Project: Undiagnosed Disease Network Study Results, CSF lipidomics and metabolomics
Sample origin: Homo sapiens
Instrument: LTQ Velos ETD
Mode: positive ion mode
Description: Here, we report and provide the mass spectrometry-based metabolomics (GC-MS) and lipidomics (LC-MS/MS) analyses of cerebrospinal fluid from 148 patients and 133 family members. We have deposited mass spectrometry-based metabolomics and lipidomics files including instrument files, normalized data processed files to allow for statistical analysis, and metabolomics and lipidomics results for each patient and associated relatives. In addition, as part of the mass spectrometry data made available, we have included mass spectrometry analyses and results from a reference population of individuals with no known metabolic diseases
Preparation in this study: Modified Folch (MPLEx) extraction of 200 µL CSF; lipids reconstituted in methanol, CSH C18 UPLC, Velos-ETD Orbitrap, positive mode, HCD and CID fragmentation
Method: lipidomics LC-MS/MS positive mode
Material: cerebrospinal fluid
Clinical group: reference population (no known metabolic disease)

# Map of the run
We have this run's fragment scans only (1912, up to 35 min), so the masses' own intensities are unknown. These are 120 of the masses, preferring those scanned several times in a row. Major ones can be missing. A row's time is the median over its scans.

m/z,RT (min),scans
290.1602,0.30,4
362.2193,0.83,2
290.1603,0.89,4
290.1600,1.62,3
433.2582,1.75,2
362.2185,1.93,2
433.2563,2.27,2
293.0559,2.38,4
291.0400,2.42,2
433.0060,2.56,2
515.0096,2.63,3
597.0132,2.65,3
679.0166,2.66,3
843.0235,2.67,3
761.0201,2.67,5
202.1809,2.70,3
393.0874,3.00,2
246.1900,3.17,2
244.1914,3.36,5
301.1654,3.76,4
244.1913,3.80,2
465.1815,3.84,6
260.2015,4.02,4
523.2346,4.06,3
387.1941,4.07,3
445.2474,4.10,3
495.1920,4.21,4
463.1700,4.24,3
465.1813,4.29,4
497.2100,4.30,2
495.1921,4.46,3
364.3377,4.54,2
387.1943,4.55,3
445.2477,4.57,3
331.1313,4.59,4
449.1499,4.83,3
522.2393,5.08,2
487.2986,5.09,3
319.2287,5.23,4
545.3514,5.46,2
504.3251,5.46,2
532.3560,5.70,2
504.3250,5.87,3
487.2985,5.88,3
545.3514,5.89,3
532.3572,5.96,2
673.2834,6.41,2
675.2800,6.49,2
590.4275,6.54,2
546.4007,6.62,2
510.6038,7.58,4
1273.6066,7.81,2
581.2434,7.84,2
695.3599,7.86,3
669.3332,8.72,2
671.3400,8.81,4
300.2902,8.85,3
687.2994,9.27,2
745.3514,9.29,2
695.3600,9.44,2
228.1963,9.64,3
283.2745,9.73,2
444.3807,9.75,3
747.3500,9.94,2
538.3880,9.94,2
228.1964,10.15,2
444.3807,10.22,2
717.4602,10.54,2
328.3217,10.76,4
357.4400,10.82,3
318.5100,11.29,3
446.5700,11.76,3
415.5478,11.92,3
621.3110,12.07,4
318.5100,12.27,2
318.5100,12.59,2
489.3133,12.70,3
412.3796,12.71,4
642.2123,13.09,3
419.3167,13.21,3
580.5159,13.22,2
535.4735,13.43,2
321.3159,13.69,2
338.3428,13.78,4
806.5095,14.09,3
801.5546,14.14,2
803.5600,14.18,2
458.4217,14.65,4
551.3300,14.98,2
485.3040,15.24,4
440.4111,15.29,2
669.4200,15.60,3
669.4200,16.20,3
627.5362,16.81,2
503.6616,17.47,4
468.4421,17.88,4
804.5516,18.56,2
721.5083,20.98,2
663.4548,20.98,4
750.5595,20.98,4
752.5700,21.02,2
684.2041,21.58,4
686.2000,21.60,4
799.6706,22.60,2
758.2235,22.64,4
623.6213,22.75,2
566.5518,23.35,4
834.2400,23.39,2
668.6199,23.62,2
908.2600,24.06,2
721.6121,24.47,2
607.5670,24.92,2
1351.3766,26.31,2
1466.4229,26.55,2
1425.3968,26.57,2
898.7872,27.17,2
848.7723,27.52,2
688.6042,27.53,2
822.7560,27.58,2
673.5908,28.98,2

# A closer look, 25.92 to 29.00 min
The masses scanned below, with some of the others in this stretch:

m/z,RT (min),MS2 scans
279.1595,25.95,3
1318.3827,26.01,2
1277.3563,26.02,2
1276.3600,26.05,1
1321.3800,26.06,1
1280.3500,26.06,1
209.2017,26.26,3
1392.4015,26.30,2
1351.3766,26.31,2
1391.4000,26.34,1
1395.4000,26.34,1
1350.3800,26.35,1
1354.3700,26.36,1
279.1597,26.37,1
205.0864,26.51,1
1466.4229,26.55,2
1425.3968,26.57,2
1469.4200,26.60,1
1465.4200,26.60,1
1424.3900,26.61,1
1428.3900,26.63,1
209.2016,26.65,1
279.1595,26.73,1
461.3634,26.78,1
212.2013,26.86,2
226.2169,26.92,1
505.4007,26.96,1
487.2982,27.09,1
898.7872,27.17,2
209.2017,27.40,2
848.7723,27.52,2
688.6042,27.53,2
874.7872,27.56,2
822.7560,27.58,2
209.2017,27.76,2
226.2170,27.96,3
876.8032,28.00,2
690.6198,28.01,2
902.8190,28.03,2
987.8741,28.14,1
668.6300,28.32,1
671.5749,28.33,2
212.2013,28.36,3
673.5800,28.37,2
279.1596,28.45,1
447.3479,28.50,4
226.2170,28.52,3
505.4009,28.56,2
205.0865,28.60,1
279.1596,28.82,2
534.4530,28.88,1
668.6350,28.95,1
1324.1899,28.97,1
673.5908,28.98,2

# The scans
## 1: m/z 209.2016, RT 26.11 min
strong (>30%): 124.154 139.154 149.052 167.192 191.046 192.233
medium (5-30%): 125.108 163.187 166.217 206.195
Composition C13H25N2+; not identified further. A better scan would help confirm this.

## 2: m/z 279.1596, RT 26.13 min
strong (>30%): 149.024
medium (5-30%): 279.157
C16H23O4+; most likely C16H22O4 as [M+H]+. No structure assigned. Likely class: Benzene and substituted derivatives.

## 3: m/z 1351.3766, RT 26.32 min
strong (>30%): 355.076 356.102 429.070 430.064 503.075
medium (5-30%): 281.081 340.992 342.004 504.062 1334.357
Reads as siloxane background ion. A better scan would help confirm this.

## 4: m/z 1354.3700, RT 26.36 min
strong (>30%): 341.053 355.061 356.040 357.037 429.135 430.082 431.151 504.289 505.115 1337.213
Reads as siloxane background ion. A better scan would help confirm this.

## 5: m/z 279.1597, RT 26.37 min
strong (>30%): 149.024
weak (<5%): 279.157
C16H23O4+; most likely C16H22O4 as [M+H]+. No structure assigned. Likely class: Benzene and substituted derivatives.
Structure candidates for C16H22O4 [M+H]+, most likely first:
- Dibutyl phthalate, CCCCOC(=O)c1ccccc1C(=O)OCCCC 35%
- Diisobutyl phthalate, CC(C)COC(=O)c1ccccc1C(=O)OCC(C)C 7%
- Octyl hydrogen phthalate, CCCCCCCCOC(=O)c1ccccc1C(=O)O 7%
- other 51%

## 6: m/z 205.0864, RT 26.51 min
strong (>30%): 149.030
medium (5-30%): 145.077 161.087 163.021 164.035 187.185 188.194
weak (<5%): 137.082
Ion formula probably C12H13O3+. A better scan would help confirm this. Some main peaks are unassigned, so the spectrum may be mixed.

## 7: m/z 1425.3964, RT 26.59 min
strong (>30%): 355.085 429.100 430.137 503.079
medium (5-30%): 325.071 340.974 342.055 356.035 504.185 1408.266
Reads as siloxane background ion. A better scan would help confirm this.

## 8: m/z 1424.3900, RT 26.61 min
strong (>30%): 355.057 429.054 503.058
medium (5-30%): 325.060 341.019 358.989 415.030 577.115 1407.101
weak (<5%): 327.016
Reads as siloxane background ion. A better scan would help confirm this.

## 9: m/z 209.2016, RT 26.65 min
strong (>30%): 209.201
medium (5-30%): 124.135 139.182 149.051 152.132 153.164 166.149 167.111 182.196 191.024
Composition C13H25N2+; not identified further. A better scan would help confirm this.

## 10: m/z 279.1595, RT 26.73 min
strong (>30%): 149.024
C16H23O4+; most likely C16H22O4 as [M+H]+. No structure assigned.
Structure candidates for C16H22O4 [M+H]+, most likely first:
- Dibutyl phthalate, CCCCOC(=O)c1ccccc1C(=O)OCCCC 30%
- Diisobutyl phthalate, CC(C)COC(=O)c1ccccc1C(=O)OCC(C)C 7%
- Octyl hydrogen phthalate, CCCCCCCCOC(=O)c1ccccc1C(=O)O 7%
- other 56%

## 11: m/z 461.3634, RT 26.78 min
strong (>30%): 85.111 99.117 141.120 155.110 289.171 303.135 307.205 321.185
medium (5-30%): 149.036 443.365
Ion formula probably C29H49O4+. A better scan would help confirm this. Some main peaks are unassigned, so the spectrum may be mixed.

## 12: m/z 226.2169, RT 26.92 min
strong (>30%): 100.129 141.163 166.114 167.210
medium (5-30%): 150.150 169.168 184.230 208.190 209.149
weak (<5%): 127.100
Ion formula probably C14H28NO+. A better scan would help confirm this.

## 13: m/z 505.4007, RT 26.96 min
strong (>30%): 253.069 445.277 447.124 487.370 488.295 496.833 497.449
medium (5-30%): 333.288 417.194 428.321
Ion formula probably C30H53N2O4+. A better scan would help confirm this.

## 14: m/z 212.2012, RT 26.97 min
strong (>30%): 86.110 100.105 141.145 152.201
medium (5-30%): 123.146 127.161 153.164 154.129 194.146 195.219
Ion formula probably C13H26NO+.

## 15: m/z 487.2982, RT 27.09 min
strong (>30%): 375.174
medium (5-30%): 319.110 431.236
[M+H]+ of C29H43O4P; best candidate, uncertain: CC(C)(C)c1cc2c(c(C(C)(C)C)c1)OP(=O)(O)Oc1c(cc(C(C)(C)C)cc1C(C)(C)C)C2. Likely class: Organic phosphoric acids and derivatives.
Structure candidates for C29H43O4P [M+H]+, most likely first:
- CC(C)(C)c1cc2c(c(C(C)(C)C)c1)OP(=O)(O)Oc1c(cc(C(C)(C)C)cc1C(C)(C)C)C2 54%
- CC(C)(C)c1ccc2c(C(C)(C)C)c1Cc1c(C(C)(C)C)ccc(c1C(C)(C)C)OP(=O)(O)O2 4%
- COP1(=O)Oc2c(cc(C(C)(C)C)cc2C(C)(C)C)-c2cc(C(C)(C)C)cc(C(C)(C)C)c2O1 4%
- CC(C)(C)c1cc2c(c(C(C)(C)C)c1)Cc1c(cc(C(C)(C)C)cc1C(C)(C)C)OP(=O)(O)O2 4%
- other 34%

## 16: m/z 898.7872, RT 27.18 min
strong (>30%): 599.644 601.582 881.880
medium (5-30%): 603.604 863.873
Ion formula probably C57H104NO6+. A better scan would help confirm this. Some main peaks are unassigned, so the spectrum may be mixed.

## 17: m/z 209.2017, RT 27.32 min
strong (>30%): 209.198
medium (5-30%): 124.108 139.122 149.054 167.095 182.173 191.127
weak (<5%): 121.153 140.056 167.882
Composition C13H25N2+; not identified further. A better scan would help confirm this.

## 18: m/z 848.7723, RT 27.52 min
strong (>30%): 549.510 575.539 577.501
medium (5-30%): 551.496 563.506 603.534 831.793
Ion formula probably C53H102NO6+. A better scan would help confirm this.

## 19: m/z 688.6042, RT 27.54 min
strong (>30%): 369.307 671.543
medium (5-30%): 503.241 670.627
Ion formula probably C47H78NO2+. A better scan would help confirm this.

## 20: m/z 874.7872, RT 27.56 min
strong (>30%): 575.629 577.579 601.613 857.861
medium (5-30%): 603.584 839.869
Ion formula probably C55H104NO6+. A better scan would help confirm this.

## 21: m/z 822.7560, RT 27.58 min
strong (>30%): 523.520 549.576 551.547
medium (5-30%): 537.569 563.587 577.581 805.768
Ion formula probably C51H100NO6+. A better scan would help confirm this.

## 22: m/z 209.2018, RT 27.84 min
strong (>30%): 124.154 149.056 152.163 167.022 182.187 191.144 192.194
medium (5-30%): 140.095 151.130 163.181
Composition C13H25N2+; not identified further. A better scan would help confirm this.

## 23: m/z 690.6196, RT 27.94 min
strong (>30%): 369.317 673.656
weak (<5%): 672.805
A weak lead: CE 20:4, C47H76O2, [M+NH4]+. A better scan would help confirm this.

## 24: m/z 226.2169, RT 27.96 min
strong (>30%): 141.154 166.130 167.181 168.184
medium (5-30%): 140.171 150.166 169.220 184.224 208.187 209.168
Ion formula probably C14H28NO+. A better scan would help confirm this.

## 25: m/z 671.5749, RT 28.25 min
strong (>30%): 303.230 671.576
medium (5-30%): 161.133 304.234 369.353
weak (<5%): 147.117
Fragments: 369.353 C27H45+, 303.230 C18H32NaO2+. A weak lead: CE 18:2, C45H76O2, [M+Na]+.

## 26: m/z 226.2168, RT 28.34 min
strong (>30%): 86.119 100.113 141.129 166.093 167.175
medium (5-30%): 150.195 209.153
Ion formula probably C14H28NO+. A better scan would help confirm this.

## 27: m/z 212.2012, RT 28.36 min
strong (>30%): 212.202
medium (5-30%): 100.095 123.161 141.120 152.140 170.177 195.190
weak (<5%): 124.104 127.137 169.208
Ion formula probably C13H26NO+. A better scan would help confirm this.

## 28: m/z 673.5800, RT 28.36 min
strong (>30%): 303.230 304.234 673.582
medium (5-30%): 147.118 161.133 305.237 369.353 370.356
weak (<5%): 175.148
By mass alone: 161.133 C12H17+, 147.118 C11H15+.

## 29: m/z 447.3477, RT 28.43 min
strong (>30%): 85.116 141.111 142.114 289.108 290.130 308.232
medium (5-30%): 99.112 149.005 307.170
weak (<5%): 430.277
Ion formula probably C28H47O4+. A better scan would help confirm this. Some main peaks are unassigned, so the spectrum may be mixed.

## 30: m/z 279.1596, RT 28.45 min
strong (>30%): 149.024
C16H23O4+; most likely C16H22O4 as [M+H]+. No structure assigned.
Structure candidates for C16H22O4 [M+H]+, most likely first:
- Dibutyl phthalate, CCCCOC(=O)c1ccccc1C(=O)OCCCC 30%
- Diisobutyl phthalate, CC(C)COC(=O)c1ccccc1C(=O)OCC(C)C 7%
- Octyl hydrogen phthalate, CCCCCCCCOC(=O)c1ccccc1C(=O)O 6%
- other 57%

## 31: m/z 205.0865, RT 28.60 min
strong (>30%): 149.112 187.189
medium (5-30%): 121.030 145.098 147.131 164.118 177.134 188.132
Ion formula probably C12H13O3+. A better scan would help confirm this. Some main peaks are unassigned, so the spectrum may be mixed.

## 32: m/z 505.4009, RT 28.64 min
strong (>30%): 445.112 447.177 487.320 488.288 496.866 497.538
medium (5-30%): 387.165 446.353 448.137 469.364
Ion formula probably C30H53N2O4+. A better scan would help confirm this. Some main peaks are unassigned, so the spectrum may be mixed.

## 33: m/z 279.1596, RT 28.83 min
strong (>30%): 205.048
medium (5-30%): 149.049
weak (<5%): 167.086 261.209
Composition C16H23O4+; not identified further. A better scan would help confirm this. Some main peaks are unassigned, so the spectrum may be mixed.

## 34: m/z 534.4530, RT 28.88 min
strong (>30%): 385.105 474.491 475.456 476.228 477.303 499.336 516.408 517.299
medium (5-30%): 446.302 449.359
Ion formula probably C33H60NO4+. A better scan would help confirm this.

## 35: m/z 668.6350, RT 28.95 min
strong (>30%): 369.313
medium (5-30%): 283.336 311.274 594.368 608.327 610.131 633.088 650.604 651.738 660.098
Composition C45H82NO2+; not identified further. A better scan would help confirm this.

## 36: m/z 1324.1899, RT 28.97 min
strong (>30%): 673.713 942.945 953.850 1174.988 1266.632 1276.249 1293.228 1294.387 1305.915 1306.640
Ion formula probably C90H156NaO4+. Another ion of the same compound would help confirm this.

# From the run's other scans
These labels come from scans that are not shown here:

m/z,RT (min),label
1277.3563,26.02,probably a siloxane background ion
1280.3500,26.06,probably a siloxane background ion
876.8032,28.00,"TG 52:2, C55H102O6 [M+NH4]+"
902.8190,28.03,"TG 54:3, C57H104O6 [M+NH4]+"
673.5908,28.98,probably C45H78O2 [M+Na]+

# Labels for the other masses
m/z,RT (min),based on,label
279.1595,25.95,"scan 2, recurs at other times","probably C16H22O4 [M+H]+ (perhaps background, or a peak's tail)"
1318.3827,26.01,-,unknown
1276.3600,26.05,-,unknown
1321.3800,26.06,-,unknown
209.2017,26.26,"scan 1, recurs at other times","probably C13H25N2+ (perhaps background, or a peak's tail)"
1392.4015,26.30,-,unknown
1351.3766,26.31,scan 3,probably a siloxane background ion
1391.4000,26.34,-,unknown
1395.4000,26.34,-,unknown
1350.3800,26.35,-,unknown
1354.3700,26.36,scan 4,probably a siloxane background ion
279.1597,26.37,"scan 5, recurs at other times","probably C16H22O4 [M+H]+ (perhaps background, or a peak's tail)"
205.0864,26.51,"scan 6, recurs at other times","tentatively C12H13O3+ (the spectrum may be mixed) (perhaps background, or a peak's tail)"
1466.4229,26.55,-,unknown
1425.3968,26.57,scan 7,probably a siloxane background ion
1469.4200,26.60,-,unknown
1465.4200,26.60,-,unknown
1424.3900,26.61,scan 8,probably a siloxane background ion
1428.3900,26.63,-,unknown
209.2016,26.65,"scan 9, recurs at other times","probably C13H25N2+ (perhaps background, or a peak's tail)"
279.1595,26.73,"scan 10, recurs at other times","probably C16H22O4 [M+H]+ (perhaps background, or a peak's tail)"
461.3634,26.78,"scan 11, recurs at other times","tentatively C29H49O4+ (the spectrum may be mixed) (perhaps background, or a peak's tail)"
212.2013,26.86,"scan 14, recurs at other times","tentatively C13H26NO+ (perhaps background, or a peak's tail)"
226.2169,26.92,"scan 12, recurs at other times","tentatively C14H28NO+ (perhaps background, or a peak's tail)"
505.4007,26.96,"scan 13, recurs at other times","tentatively C30H53N2O4+ (perhaps background, or a peak's tail)"
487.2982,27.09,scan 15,"tentatively CC(C)(C)c1cc2c(c(C(C)(C)C)c1)OP(=O)(O)Oc1c(cc(C(C)(C)C)cc1C(C)(C)C)C2, C29H43O4P [M+H]+, usually a lab contaminant"
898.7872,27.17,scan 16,tentatively C57H104NO6+ (the spectrum may be mixed)
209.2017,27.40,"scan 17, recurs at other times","probably C13H25N2+ (perhaps background, or a peak's tail)"
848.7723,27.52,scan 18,tentatively C53H102NO6+
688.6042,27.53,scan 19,tentatively C47H78NO2+
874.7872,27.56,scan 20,tentatively C55H104NO6+
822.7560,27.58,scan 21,tentatively C51H100NO6+
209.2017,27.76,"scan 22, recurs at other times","probably C13H25N2+ (perhaps background, or a peak's tail)"
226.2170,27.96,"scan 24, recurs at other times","tentatively C14H28NO+ (perhaps background, or a peak's tail)"
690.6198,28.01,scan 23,"tentatively CE 20:4, C47H76O2 [M+NH4]+"
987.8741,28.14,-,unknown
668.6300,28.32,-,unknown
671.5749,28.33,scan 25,"tentatively CE 18:2, C45H76O2 [M+Na]+"
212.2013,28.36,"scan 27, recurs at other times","tentatively C13H26NO+ (perhaps background, or a peak's tail)"
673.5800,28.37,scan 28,unknown
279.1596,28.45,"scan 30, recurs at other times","probably C16H22O4 [M+H]+ (perhaps background, or a peak's tail)"
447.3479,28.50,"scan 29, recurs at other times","tentatively C28H47O4+ (the spectrum may be mixed) (perhaps background, or a peak's tail)"
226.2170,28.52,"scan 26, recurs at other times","tentatively C14H28NO+ (perhaps background, or a peak's tail)"
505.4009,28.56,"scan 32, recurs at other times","tentatively C30H53N2O4+ (the spectrum may be mixed) (perhaps background, or a peak's tail)"
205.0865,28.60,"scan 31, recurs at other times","tentatively C12H13O3+ (the spectrum may be mixed) (perhaps background, or a peak's tail)"
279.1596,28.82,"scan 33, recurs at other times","probably C16H23O4+ (the spectrum may be mixed) (perhaps background, or a peak's tail)"
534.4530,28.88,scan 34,tentatively C33H60NO4+
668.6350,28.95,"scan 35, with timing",probably [M+NH4]+ of the molecule that gives 673.5908 (C45H78O2)
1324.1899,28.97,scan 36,tentatively C90H156NaO4+

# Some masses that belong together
- At 28.98 min, 2 masses probably come from one molecule, C45H78O2: 673.5908 [M+Na]+ and 668.6350 [M+NH4]+.